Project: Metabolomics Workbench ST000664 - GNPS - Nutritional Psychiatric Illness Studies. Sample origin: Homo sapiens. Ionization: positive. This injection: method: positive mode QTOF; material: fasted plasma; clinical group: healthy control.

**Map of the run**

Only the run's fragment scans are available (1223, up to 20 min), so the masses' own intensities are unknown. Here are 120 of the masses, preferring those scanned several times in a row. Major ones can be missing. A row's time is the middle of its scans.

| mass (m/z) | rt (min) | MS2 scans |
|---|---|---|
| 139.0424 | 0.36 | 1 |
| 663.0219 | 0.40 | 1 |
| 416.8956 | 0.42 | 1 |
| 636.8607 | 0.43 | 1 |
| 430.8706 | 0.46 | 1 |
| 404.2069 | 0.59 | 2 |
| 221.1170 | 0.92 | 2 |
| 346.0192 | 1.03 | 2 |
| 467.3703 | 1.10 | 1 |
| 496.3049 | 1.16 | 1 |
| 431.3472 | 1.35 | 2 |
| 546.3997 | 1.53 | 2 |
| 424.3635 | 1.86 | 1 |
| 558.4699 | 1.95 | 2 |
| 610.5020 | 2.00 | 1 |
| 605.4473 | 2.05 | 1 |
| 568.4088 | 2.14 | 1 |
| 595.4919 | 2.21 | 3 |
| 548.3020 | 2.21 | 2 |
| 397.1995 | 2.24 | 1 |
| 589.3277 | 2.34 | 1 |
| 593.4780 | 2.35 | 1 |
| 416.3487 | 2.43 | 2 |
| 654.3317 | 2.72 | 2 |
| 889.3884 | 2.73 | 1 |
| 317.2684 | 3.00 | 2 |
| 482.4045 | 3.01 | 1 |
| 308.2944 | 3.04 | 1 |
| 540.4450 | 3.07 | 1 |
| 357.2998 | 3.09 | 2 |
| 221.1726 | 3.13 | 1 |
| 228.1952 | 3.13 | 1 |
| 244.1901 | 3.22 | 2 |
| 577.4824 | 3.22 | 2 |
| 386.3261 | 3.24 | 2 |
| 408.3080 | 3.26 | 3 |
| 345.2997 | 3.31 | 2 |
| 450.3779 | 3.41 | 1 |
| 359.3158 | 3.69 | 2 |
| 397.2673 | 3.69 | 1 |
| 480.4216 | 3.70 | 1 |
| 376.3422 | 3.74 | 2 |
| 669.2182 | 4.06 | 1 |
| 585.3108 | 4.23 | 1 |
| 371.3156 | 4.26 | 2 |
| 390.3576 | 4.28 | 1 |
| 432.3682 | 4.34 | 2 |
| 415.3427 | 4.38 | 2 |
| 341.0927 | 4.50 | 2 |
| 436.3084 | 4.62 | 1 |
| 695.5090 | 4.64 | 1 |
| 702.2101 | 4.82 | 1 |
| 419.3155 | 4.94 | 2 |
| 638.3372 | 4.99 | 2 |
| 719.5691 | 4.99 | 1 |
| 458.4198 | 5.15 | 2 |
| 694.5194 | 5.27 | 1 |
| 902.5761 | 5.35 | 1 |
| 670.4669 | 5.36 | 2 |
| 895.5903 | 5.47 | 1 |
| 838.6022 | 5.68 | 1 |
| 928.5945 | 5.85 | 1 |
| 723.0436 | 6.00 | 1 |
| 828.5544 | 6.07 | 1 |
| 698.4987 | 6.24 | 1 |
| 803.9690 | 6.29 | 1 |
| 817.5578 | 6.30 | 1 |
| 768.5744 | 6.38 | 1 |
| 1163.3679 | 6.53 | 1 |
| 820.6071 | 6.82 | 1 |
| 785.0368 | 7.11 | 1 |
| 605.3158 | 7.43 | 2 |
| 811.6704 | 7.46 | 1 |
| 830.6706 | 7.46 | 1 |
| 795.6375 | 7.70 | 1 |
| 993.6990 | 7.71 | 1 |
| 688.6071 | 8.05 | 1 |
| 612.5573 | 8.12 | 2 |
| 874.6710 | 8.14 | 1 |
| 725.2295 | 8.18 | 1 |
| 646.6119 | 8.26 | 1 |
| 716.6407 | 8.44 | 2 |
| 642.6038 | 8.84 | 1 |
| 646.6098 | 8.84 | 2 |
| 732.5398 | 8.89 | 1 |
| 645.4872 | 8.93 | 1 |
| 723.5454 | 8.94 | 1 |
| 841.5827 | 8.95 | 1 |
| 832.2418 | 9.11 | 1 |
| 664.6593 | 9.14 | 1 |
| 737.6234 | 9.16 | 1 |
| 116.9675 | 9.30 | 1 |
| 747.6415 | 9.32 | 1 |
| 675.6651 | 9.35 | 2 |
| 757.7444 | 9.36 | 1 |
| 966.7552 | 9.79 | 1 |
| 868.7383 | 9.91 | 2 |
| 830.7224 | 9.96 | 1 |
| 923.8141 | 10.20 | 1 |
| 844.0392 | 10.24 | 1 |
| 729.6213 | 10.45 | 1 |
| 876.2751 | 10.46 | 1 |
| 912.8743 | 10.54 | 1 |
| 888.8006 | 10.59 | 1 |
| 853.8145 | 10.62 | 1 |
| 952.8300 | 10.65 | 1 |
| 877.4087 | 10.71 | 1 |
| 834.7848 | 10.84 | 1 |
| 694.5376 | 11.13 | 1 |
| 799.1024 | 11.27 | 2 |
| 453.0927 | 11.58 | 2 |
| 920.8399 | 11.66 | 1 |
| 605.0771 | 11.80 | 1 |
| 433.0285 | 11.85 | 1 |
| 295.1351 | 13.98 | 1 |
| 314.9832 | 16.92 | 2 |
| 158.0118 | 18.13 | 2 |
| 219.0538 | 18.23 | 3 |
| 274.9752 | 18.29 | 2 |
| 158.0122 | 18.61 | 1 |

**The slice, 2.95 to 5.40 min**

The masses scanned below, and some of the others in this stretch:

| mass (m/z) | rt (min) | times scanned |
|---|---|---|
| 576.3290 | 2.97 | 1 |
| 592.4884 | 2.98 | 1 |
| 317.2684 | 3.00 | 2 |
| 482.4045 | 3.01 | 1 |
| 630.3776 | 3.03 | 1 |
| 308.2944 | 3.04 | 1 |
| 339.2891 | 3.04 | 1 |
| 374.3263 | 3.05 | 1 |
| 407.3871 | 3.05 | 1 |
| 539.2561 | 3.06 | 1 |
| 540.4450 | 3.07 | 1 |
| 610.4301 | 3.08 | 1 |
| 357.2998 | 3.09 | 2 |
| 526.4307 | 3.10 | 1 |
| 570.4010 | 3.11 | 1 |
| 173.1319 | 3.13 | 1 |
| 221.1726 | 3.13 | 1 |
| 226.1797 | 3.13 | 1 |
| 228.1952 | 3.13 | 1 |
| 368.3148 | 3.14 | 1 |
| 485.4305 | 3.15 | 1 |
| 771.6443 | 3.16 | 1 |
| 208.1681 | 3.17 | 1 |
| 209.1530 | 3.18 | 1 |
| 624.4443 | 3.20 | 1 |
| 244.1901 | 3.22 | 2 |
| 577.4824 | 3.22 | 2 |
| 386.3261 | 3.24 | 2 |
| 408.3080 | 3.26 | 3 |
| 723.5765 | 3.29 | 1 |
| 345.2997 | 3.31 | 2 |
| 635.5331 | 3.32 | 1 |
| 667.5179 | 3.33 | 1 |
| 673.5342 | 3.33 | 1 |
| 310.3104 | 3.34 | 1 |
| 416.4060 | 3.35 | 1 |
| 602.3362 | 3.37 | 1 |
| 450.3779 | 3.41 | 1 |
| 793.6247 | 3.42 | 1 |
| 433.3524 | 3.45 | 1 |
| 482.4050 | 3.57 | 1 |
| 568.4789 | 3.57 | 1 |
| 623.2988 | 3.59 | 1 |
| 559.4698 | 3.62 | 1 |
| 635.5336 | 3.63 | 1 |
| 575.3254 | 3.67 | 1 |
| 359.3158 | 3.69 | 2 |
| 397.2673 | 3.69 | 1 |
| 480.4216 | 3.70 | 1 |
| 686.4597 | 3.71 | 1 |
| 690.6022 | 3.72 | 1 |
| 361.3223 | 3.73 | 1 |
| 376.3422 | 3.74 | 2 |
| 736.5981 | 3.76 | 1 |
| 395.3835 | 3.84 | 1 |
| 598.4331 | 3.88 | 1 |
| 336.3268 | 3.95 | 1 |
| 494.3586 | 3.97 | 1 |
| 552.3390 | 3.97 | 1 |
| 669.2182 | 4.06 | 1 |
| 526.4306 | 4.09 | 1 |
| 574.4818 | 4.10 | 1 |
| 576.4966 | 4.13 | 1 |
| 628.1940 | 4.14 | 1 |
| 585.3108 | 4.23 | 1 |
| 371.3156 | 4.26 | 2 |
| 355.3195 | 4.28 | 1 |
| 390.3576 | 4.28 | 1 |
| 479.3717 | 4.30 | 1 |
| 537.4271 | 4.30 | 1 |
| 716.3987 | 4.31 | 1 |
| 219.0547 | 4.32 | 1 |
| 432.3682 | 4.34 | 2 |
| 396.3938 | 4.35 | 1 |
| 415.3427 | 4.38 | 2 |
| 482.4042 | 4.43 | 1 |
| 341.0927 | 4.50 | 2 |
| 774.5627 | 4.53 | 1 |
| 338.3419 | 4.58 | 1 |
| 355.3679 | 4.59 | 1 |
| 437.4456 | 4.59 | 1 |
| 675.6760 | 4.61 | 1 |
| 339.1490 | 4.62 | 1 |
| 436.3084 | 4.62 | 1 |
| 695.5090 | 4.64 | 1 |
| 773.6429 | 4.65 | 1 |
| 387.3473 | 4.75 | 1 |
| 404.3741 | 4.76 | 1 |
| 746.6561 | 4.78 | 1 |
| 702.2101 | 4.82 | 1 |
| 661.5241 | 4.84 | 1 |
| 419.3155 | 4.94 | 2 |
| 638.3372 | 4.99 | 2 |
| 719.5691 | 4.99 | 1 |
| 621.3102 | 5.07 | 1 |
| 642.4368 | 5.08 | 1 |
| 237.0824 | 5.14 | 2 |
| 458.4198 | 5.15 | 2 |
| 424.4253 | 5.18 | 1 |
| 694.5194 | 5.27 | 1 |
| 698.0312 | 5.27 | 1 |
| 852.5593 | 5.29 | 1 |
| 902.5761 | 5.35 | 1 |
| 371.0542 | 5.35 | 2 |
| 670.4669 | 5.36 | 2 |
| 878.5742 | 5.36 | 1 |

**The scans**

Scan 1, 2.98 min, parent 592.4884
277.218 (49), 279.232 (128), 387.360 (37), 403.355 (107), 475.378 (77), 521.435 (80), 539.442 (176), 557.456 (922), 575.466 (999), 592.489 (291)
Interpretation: Ion C36H66NO5+, likely [M+NH4]+ of C36H62O5; structure open. Estimated probability 0.91.

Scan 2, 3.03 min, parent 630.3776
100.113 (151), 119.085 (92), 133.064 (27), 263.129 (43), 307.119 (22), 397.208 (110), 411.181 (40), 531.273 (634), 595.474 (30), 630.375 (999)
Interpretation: By mass alone: 119.085 C9H11+, 100.113 C6H14N+. Ranked ion formulas (unconfirmed): C32H57NO9P+ 0.24.

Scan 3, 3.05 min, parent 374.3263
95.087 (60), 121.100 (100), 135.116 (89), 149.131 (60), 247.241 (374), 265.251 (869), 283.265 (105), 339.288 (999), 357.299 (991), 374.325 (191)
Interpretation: [M+NH4]+ of MG 18:1, C21H40O4. Estimated probability 0.91.

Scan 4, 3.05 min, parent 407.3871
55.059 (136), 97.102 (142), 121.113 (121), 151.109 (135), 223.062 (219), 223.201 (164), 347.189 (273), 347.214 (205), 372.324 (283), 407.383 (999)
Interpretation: By mass alone: 97.102 C7H13+.

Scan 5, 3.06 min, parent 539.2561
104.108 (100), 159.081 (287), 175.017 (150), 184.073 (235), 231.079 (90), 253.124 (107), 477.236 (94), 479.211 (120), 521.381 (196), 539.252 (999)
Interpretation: By mass alone: 104.108 C5H14NO+.

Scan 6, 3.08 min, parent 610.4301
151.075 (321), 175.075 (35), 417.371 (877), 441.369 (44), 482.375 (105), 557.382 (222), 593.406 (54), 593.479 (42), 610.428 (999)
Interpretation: Ion C34H60NO8+, likely [M+NH4]+ of C34H56O8; structure open. Estimated probability 1.00. Class: Prenol lipids.
Ranked candidates for C34H56O8 [M+NH4]+:
Cc1c(OC2OC(C(=O)O)C(O)C(O)C2O)cc2c(c1C)OC(C)(CCCC(C)CCCC(C)CCCC(C)C)CC2 (in silico): 19%
none of these: 81%

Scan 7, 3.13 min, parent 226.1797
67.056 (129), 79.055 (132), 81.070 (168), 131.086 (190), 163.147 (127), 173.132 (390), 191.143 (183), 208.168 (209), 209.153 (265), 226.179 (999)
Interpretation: Composition C13H24NO2+; not identified further. Estimated probability 0.99.

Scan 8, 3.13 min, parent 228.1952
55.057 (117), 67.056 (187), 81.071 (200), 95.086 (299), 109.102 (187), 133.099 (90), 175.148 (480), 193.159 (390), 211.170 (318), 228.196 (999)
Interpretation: Composition C13H26NO2+; not identified further. Estimated probability 1.00. Class: Fatty Acyls.

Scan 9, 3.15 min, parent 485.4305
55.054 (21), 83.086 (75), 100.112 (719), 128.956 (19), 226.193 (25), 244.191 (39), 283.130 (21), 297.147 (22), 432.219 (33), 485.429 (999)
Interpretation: By mass alone: 100.112 C6H14N+, 83.086 C6H11+. Ranked ion formulas (unconfirmed): C28H57N2O4+ 0.20.

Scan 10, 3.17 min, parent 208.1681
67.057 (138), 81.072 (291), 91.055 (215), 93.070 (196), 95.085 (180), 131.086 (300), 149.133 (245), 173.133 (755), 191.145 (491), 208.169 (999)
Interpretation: Best ion formula, uncertain: C13H22NO+. Another ion of the same compound would help confirm this. Estimated probability 0.84.

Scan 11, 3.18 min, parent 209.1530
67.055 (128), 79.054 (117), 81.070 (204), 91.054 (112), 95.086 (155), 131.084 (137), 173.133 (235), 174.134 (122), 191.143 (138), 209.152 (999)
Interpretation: Composition C13H21O2+; not identified further. Estimated probability 1.00.

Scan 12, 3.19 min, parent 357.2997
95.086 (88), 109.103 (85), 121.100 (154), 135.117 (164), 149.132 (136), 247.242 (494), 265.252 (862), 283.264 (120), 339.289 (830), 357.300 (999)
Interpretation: Elutes with scan 3, and the two masses fit one molecule, C21H40O4, as [M+NH4]+ there and [M+H]+ here. C21H40O4, seen as [M+H]+: MG 18:1. Double-bond position and branching are not determined.

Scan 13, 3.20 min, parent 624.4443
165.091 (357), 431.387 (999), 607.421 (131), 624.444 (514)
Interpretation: Ion C35H62NO8+, likely [M+NH4]+ of C35H58O8; structure open. Estimated probability 1.00. Class: Prenol lipids.
Ranked candidates for C35H58O8 [M+NH4]+:
Cc1c(C)c2c(c(C)c1OC1OC(C(=O)O)C(O)C(O)C1O)CCC(C)(CCCC(C)CCCC(C)CCCC(C)C)O2 (in silico): 23%
none of these: 77%

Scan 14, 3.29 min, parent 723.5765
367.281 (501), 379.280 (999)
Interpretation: Ranked ion formulas (unconfirmed): C38H79N2O10+ 0.10.

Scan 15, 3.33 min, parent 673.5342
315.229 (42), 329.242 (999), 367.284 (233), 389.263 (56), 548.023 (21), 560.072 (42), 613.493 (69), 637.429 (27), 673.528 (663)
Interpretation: Ranked ion formulas (unconfirmed): C37H73N2O8+ 0.09.

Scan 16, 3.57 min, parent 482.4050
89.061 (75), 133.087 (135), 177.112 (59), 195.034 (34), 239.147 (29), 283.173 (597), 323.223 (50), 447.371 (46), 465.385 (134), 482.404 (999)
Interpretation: Ion C25H56NO7+, likely [M+NH4]+ of C25H52O7; structure open. Estimated probability 0.92.
Ranked candidates for C25H52O7 [M+NH4]+:
CCCCCCCCCCCCCOCCOCCOCCOCCOCCOCCO: 22%
CCCCCCCCCCCC(C)OCCOCCOCCOCCOCCOCCO (in silico): 10%
none of these: 68%

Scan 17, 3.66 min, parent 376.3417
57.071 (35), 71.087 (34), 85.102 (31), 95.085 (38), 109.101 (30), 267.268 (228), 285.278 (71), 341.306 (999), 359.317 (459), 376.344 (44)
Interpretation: Ion C21H46NO4+, likely [M+NH4]+ of C21H42O4; structure open. Estimated probability 1.00.

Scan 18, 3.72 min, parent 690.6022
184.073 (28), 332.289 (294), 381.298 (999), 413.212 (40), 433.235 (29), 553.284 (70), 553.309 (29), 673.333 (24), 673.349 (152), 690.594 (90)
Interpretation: Composition C41H81NNaO5+; not identified further. Another ion of the same compound would help confirm this. Estimated probability 0.93.

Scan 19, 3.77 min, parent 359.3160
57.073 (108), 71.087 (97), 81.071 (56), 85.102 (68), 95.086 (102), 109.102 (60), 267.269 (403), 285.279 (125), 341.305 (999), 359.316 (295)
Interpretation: Appears at about the same time as scan 17, and the two masses fit one molecule, C21H42O4, as [M+NH4]+ there and [M+H]+ here. [M+H]+ of C21H42O4. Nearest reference: MG 18:0; the fit is partial. Branching and the place of the chain on the backbone are not determined.

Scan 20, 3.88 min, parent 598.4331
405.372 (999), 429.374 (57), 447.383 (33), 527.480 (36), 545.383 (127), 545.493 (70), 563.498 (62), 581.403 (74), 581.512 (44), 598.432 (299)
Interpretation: Ion C33H60NO8+, likely [M+NH4]+ of C33H56O8; structure open. Estimated probability 0.95.
Ranked candidates for C33H56O8 [M+NH4]+:
CCCCCCCCCCCCCCCCCCCCCc1cc(O)cc(OC2OC(C(=O)O)C(O)C(O)C2O)c1 (in silico): 21%
none of these: 79%

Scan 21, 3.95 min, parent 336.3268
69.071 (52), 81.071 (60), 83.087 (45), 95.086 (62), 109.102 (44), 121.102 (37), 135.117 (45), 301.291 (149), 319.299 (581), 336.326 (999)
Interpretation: Composition C22H42NO+; not identified further. Estimated probability 0.99.

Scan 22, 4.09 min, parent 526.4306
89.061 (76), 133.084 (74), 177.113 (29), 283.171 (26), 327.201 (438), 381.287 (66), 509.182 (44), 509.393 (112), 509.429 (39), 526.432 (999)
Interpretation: Ion C27H60NO8+, likely [M+NH4]+ of C27H56O8; structure open. Estimated probability 0.90.
Ranked candidates for C27H56O8 [M+NH4]+:
CCCCCCCCCCCCCOCCOCCOCCOCCOCCOCCOCCO: 8%
CCCCCCCCCCCC(C)OCCOCCOCCOCCOCCOCCOCCO (in silico): 6%
none of these: 86%

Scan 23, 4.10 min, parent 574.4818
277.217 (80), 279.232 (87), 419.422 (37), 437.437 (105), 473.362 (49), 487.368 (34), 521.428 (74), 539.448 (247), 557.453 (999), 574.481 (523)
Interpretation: Composition C36H64NO4+; not identified further. Estimated probability 0.99.

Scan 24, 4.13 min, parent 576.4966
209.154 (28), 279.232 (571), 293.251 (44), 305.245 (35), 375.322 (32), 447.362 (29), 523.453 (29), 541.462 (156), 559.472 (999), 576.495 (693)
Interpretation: Ion C36H66NO4+, likely [M+NH4]+ of C36H62O4; structure open. Estimated probability 0.96.

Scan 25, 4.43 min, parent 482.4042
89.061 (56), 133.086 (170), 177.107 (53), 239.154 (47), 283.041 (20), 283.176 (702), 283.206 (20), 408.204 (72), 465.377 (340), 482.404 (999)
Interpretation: Ion C25H56NO7+, likely [M+NH4]+ of C25H52O7; structure open. Estimated probability 0.94.
Ranked candidates for C25H52O7 [M+NH4]+:
CCCCCCCCCCCCCOCCOCCOCCOCCOCCOCCO: 22%
CCCCCCCCCCCC(C)OCCOCCOCCOCCOCCOCCO (in silico): 10%
none of these: 68%

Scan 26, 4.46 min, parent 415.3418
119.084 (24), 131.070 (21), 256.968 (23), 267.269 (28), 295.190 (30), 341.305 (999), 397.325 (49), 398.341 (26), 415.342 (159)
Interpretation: Ion C24H47O5+, likely [M+H]+ of C24H46O5; structure open. Estimated probability 0.98.

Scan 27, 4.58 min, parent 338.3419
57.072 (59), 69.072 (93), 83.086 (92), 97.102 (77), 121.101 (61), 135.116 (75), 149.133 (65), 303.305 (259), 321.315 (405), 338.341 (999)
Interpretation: Composition C22H44NO+; not identified further. Estimated probability 1.00.

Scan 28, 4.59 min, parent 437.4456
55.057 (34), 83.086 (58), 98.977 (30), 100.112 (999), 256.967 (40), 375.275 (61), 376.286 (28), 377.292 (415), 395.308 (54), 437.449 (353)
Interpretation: Ion C28H57N2O+, likely [M+H]+ of C28H56N2O; structure open. Estimated probability 0.95.

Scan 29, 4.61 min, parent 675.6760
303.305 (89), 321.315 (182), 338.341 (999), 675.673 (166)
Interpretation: Composition C44H87N2O2+; not identified further. Estimated probability 0.98. Class: Fatty Acyls.

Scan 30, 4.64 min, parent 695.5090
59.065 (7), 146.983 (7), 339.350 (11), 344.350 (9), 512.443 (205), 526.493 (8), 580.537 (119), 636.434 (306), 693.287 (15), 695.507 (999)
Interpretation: [M+Na]+ of SM 32:2;O2, C37H73N2O6P. Estimated probability 0.96.

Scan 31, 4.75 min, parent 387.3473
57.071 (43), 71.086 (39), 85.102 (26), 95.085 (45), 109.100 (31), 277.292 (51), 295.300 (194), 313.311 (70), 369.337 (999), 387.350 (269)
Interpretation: Composition C23H47O4+; not identified further. Estimated probability 1.00. Class: Glycerolipids.

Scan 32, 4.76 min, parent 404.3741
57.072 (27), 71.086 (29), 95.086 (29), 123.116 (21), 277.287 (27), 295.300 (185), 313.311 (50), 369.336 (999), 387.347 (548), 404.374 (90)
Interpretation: Neutral losses: NH3 to 387.347, H2O + NH3 to 369.336. Tentatively the lipid MG 20:0 (C23H46O4, [M+NH4]+). Estimated probability 0.52.

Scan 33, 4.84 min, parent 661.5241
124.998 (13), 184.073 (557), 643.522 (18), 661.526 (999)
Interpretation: Ion C36H74N2O6P+, likely [M+H]+ of C36H73N2O6P; structure open. Estimated probability 0.99.

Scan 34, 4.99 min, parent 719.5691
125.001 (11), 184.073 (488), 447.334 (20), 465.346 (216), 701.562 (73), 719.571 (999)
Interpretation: Ion C39H80N2O7P+, likely [M+H]+ of C39H79N2O7P; structure open. Estimated probability 0.92.

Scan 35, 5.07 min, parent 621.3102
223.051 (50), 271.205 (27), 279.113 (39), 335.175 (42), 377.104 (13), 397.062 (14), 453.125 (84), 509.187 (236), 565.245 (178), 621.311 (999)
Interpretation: Ion C33H51O7P2+, likely [M+H]+ of C33H50O7P2; structure open. Estimated probability 0.93. Class: Benzene and substituted derivatives.

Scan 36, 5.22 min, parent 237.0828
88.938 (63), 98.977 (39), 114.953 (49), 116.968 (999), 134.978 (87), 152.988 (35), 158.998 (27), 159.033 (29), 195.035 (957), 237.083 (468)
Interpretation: Likely inorganic or metal-containing ion. Estimated probability 0.93.

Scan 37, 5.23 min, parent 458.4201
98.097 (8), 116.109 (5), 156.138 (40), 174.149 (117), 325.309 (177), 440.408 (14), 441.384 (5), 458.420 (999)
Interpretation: Ion C27H56NO4+, likely [M+H]+ of C27H55NO4; structure open. Estimated probability 0.94.
Ranked candidates for C27H55NO4 [M+H]+:
CCCCCCCCCCCCCCCCCC(=O)OC(C)CN(CC(C)O)CC(C)O (in silico): 10%
none of these: 90%

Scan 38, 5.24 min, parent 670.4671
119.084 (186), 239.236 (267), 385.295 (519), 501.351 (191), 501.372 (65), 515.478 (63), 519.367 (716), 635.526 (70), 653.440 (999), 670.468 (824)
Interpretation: Neutral losses: NH3 to 653.440. Best ion formula, uncertain: C40H64NO7+. Estimated probability 0.62.

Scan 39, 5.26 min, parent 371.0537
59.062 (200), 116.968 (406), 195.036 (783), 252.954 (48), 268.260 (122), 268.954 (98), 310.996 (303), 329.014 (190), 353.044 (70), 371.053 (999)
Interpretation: Likely metal adduct ion. Estimated probability 0.78.

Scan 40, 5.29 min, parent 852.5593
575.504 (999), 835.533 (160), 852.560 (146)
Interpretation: Ion C43H83NO13P+, likely [M+NH4]+ of C43H79O13P; structure open. Estimated probability 0.97.

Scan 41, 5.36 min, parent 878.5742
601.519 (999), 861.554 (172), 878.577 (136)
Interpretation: Ion C45H85NO13P+, likely [M+NH4]+ of C45H81O13P; structure open. Estimated probability 0.82. Class: Glycerophospholipids.

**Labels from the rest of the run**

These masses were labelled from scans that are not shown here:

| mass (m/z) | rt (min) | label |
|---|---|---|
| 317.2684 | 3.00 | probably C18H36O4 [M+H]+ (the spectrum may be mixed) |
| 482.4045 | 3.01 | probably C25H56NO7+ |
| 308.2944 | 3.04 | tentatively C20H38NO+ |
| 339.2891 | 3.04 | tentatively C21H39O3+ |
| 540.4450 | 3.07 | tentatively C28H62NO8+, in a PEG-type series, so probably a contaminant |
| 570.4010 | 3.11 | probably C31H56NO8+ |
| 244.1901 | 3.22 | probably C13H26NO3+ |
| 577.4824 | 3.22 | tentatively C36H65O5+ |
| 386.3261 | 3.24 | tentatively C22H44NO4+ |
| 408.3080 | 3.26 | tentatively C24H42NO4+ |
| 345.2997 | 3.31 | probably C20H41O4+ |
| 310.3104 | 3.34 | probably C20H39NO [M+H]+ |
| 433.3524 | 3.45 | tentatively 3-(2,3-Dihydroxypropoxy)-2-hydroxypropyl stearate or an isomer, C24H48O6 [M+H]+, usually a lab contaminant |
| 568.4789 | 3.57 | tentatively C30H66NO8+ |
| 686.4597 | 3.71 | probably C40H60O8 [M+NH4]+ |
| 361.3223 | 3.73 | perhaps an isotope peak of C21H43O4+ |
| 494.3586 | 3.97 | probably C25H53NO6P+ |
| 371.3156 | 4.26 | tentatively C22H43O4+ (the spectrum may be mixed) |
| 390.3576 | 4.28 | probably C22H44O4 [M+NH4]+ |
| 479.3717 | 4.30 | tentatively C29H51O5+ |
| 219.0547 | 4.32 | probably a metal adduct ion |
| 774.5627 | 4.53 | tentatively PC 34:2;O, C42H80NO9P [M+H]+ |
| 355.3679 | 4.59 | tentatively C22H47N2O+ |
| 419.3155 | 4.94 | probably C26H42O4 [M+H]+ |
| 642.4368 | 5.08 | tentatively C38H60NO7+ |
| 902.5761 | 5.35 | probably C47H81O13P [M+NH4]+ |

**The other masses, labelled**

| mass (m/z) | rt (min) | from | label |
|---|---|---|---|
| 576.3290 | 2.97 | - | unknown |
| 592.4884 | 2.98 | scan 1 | probably C36H62O5 [M+NH4]+ |
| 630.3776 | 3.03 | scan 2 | unknown |
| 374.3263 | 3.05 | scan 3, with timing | probably [M+NH4]+ of the molecule that gives 357.2998 (putatively MG 18:1) |
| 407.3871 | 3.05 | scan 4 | unknown |
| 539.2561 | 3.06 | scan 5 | unknown |
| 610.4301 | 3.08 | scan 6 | probably C34H56O8 [M+NH4]+ |
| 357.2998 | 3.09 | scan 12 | putatively MG 18:1, C21H40O4 [M+H]+ |
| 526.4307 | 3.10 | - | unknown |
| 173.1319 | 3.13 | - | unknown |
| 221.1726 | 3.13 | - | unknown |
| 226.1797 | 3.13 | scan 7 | C13H24NO2+ |
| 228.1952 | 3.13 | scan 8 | C13H26NO2+ |
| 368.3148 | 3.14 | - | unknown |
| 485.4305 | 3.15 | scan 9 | unknown |
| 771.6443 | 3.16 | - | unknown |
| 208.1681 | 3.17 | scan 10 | tentatively C13H22NO+ |
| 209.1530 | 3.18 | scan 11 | C13H21O2+ |
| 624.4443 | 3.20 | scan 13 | probably C35H58O8 [M+NH4]+ |
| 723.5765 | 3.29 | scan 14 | unknown |
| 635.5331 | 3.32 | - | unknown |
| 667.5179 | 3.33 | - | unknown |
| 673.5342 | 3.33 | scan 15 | unknown |
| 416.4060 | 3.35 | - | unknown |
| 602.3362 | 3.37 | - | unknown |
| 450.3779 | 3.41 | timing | probably [M+NH4]+ of the molecule that gives 433.3524 (C24H48O6), usually a lab contaminant |
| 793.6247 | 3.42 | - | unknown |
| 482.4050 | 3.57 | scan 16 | probably C25H52O7 [M+NH4]+ |
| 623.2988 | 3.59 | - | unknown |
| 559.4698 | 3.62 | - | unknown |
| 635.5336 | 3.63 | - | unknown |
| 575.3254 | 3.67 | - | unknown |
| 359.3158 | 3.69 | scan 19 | tentatively MG 18:0 or an isomer, C21H42O4 [M+H]+ |
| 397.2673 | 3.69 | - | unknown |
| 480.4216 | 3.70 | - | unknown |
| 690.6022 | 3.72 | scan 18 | probably C41H81NNaO5+ |
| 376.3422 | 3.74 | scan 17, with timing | probably [M+NH4]+ of the molecule that gives 359.3158 (tentatively MG 18:0 or an isomer) |
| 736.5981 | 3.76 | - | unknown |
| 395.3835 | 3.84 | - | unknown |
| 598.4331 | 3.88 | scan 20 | probably C33H56O8 [M+NH4]+ |
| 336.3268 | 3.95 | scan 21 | C22H42NO+ |
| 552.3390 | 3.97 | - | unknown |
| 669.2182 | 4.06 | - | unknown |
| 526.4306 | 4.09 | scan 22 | probably C27H56O8 [M+NH4]+ |
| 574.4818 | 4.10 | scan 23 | C36H64NO4+ |
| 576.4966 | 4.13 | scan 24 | probably C36H62O4 [M+NH4]+ |
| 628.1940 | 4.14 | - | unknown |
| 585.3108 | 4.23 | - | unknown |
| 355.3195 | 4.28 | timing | probably [M+H-H2O]+ of the molecule that gives 390.3576 (C22H44O4) |
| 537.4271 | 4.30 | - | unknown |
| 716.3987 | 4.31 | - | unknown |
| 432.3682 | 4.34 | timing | probably [M+NH4]+ of the molecule that gives 415.3427 (C24H46O5) |
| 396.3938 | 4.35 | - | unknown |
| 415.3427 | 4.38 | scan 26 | probably C24H46O5 [M+H]+ |
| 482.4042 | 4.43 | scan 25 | probably C25H52O7 [M+NH4]+ |
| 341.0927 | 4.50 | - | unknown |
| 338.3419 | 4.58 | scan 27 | C22H44NO+ |
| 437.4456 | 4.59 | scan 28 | probably C28H56N2O [M+H]+ |
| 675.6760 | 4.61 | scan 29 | C44H87N2O2+ |
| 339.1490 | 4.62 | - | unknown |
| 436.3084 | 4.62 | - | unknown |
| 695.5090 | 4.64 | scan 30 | SM 32:2;O2, C37H73N2O6P [M+Na]+ |
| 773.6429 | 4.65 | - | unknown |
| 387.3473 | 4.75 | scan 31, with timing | probably [M+H]+ of the molecule that gives 404.3741 (tentatively MG 20:0) |
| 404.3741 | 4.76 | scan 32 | tentatively MG 20:0, C23H46O4 [M+NH4]+ |
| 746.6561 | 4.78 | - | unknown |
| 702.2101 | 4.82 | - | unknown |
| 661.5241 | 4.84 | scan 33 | probably C36H73N2O6P [M+H]+ |
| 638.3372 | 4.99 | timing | probably [M+NH4]+ of the molecule that gives 621.3102 (C33H50O7P2) |
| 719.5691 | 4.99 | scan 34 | probably C39H79N2O7P [M+H]+ |
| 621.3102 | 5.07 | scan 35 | probably C33H50O7P2 [M+H]+ |
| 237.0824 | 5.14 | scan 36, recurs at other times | probably an inorganic or metal-containing ion (perhaps background, or a peak's tail) |
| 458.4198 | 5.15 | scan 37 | probably C27H55NO4 [M+H]+ |
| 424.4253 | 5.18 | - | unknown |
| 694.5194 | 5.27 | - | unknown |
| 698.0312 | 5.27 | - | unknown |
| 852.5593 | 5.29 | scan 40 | probably C43H79O13P [M+NH4]+ |
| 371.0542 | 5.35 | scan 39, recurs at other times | probably a metal adduct ion (perhaps background, or a peak's tail) |
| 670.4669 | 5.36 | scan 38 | tentatively C40H64NO7+ |
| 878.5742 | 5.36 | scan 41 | probably C45H81O13P [M+NH4]+ |

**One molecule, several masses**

- At 3.09 min, 2 masses probably come from one molecule, putatively MG 18:1 (C21H40O4): 357.2998 [M+H]+ and 374.3263 [M+NH4]+.
- At 3.45 min, 2 masses probably come from one molecule, tentatively 3-(2,3-Dihydroxypropoxy)-2-hydroxypropyl stearate or an isomer (C24H48O6), usually a lab contaminant: 433.3524 [M+H]+ and 450.3779 [M+NH4]+.
- At 3.69 min, 2 masses probably come from one molecule, tentatively MG 18:0 or an isomer (C21H42O4): 359.3158 [M+H]+ and 376.3422 [M+NH4]+.
- At 4.28 min, 2 masses probably come from one molecule, C22H44O4: 390.3576 [M+NH4]+ and 355.3195 [M+H-H2O]+.
- At 4.38 min, 2 masses probably come from one molecule, C24H46O5: 415.3427 [M+H]+ and 432.3682 [M+NH4]+.
- At 4.76 min, 2 masses probably come from one molecule, tentatively MG 20:0 (C23H46O4): 404.3741 [M+NH4]+ and 387.3473 [M+H]+.
- At 5.07 min, 2 masses probably come from one molecule, C33H50O7P2: 621.3102 [M+H]+ and 638.3372 [M+NH4]+.